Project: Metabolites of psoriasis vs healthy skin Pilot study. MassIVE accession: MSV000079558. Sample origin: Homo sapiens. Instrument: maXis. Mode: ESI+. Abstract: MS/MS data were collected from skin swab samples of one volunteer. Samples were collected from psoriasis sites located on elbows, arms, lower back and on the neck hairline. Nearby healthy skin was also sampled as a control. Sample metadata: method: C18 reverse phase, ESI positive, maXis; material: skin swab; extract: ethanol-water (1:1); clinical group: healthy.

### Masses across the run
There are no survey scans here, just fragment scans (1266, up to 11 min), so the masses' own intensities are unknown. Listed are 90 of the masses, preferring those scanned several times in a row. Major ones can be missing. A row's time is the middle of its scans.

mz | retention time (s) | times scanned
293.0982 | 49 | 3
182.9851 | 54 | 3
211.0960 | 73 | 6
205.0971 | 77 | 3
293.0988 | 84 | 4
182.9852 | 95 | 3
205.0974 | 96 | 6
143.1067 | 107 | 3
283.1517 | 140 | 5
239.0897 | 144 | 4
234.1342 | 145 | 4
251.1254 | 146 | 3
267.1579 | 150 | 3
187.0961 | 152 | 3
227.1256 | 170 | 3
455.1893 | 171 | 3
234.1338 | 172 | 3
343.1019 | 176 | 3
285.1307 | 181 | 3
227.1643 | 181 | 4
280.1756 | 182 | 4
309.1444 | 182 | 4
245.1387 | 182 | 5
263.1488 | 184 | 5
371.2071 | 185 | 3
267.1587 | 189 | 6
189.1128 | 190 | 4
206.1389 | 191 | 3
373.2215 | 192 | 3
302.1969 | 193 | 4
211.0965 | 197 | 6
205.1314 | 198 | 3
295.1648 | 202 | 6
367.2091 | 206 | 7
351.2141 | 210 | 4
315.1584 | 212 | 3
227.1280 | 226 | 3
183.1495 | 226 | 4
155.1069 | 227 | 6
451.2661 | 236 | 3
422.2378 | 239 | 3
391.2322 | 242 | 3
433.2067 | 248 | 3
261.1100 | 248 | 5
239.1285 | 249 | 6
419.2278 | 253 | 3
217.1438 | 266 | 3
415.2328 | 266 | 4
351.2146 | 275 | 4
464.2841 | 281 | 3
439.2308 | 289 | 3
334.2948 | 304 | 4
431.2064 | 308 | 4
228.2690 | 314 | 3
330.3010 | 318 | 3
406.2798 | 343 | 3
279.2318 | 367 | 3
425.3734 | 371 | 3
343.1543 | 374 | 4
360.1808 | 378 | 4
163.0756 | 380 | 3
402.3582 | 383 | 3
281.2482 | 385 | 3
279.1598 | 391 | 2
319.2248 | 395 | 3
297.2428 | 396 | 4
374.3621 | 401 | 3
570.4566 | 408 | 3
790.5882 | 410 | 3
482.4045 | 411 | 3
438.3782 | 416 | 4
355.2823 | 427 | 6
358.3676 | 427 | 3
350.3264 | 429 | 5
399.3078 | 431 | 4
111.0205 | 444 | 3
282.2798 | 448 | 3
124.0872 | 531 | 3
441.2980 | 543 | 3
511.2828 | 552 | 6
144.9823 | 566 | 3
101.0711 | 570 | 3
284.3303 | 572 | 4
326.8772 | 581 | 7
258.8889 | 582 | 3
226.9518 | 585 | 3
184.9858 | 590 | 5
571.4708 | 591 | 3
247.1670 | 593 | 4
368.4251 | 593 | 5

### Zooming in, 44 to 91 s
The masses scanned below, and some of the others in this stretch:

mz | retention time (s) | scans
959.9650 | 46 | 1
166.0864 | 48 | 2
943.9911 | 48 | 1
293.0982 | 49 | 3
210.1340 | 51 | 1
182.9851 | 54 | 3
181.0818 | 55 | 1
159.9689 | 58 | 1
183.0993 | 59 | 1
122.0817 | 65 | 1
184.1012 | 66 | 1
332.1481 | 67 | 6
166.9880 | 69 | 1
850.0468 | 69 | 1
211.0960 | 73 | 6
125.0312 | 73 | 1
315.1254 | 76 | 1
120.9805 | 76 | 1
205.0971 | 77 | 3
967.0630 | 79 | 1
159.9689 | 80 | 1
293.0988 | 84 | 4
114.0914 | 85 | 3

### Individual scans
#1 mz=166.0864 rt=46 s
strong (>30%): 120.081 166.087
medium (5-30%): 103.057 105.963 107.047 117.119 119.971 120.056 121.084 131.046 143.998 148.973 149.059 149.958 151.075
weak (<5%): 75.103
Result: C9H12NO2+; most likely C9H11NO2 as [M+H]+. No structure assigned.
Structure candidates, most likely first:
Phenylalanine, NC(Cc1ccccc1)C(=O)O as [M+H]+ 21%
Cinnamic acid, O=C(O)C=Cc1ccccc1 as [M+NH4]+ 5%
something else 74%
Fragment ions:
m/z 120.081 C8H10N+ (CH2O2 lost)
m/z 149.059 C9H9O2+ (NH3 lost)
m/z 166.087 precursor

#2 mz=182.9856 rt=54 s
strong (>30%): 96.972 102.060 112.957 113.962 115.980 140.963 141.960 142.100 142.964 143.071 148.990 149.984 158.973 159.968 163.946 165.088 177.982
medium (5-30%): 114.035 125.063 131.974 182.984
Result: Reads as inorganic or metal-containing ion.

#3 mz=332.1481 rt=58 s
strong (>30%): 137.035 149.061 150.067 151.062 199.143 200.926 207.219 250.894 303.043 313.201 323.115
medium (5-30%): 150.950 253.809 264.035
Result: Ion formula probably C18H22NO5+. This scan alone may not settle the call. Much of the strong signal is not assigned to this ion.

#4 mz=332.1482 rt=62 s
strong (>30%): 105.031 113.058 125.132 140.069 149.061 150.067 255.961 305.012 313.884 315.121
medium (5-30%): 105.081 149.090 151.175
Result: Ion formula probably C18H22NO5+. This scan alone may not settle the call.

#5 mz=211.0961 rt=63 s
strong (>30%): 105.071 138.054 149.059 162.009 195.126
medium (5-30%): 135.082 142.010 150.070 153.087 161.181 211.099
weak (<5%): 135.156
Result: Ion formula probably C11H15O4+. This scan alone may not settle the call. Much of the strong signal is not assigned to this ion.

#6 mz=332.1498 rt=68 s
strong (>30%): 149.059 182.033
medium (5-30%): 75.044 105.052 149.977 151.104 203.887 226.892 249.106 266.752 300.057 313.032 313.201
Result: Ion formula probably C18H22NO5+. Much of the strong signal is not assigned to this ion.

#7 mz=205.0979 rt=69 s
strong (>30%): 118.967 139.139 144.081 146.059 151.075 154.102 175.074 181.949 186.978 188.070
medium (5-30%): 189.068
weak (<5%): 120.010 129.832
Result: C11H13N2O2+; most likely C11H12N2O2 as [M+H]+. No structure assigned.

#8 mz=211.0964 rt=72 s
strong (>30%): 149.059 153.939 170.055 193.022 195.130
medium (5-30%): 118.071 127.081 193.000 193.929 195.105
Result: Ion formula probably C11H15O4+. Much of the strong signal is not assigned to this ion.

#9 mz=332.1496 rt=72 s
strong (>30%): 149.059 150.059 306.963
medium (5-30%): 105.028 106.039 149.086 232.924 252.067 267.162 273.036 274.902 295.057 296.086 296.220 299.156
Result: Ion formula probably C18H22NO5+. Much of the strong signal is not assigned to this ion.

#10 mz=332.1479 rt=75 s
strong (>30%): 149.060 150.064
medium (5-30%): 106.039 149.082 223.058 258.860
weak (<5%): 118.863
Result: Ion formula probably C18H22NO5+. This scan alone may not settle the call.

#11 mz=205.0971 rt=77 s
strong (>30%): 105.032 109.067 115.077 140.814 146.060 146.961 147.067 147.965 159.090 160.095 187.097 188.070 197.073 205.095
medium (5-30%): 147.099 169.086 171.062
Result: C11H13N2O2+; most likely C11H12N2O2 as [M+H]+. No structure assigned. Much of the strong signal is not assigned to this ion.

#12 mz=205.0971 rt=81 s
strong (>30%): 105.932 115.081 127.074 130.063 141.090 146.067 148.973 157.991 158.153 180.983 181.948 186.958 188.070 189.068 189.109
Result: C11H13N2O2+; most likely C11H12N2O2 as [M+H]+. No structure assigned. Much of the strong signal is not assigned to this ion.

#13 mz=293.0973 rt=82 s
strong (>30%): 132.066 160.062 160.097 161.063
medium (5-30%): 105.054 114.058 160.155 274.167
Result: By mass alone: 160.097 C7H14NO3+, 160.062 C7H6N5+, 132.066 C5H10NO3+, 105.054 C4H9O3+. No formula scored well. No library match.

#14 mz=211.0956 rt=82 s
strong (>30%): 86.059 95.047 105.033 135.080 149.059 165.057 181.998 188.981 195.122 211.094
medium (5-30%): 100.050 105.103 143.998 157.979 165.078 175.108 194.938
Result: Ion formula probably C11H15O4+. This scan alone may not settle the call.

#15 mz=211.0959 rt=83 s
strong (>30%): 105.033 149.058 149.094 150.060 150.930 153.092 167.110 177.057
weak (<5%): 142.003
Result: Ion formula probably C11H15O4+. This scan alone may not settle the call. Much of the strong signal is not assigned to this ion.

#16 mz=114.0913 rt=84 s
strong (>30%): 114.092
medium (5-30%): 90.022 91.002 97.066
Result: Ion formula C6H12NO+; adduct and structure open.

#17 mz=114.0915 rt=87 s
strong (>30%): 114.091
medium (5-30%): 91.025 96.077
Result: Ion formula C6H12NO+; adduct and structure open. This scan alone may not settle the call.

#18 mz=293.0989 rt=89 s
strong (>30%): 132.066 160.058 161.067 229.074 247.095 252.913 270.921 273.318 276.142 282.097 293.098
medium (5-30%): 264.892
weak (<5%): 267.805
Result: Ion formula C10H17N2O8+; adduct and structure open.

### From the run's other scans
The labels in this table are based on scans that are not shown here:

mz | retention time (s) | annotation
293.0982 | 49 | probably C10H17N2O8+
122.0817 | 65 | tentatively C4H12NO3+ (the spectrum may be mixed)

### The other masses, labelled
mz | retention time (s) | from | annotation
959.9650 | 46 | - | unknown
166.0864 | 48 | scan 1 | probably C9H11NO2 [M+H]+
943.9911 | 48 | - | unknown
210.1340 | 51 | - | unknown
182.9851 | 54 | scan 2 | probably an inorganic or metal-containing ion
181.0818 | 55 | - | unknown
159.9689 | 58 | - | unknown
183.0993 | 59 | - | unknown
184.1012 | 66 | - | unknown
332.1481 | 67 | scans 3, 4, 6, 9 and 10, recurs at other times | tentatively C18H22NO5+ (the spectrum may be mixed) (perhaps background, or a peak's tail)
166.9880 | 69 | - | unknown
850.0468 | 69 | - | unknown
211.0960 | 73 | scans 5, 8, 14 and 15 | tentatively C11H15O4+ (the spectrum may be mixed)
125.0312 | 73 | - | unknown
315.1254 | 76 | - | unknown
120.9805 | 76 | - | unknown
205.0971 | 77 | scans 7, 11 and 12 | probably C11H12N2O2 [M+H]+
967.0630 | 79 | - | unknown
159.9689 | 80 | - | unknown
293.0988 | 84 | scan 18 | probably C10H17N2O8+
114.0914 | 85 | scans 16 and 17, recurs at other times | probably C6H12NO+ (perhaps background, or a peak's tail)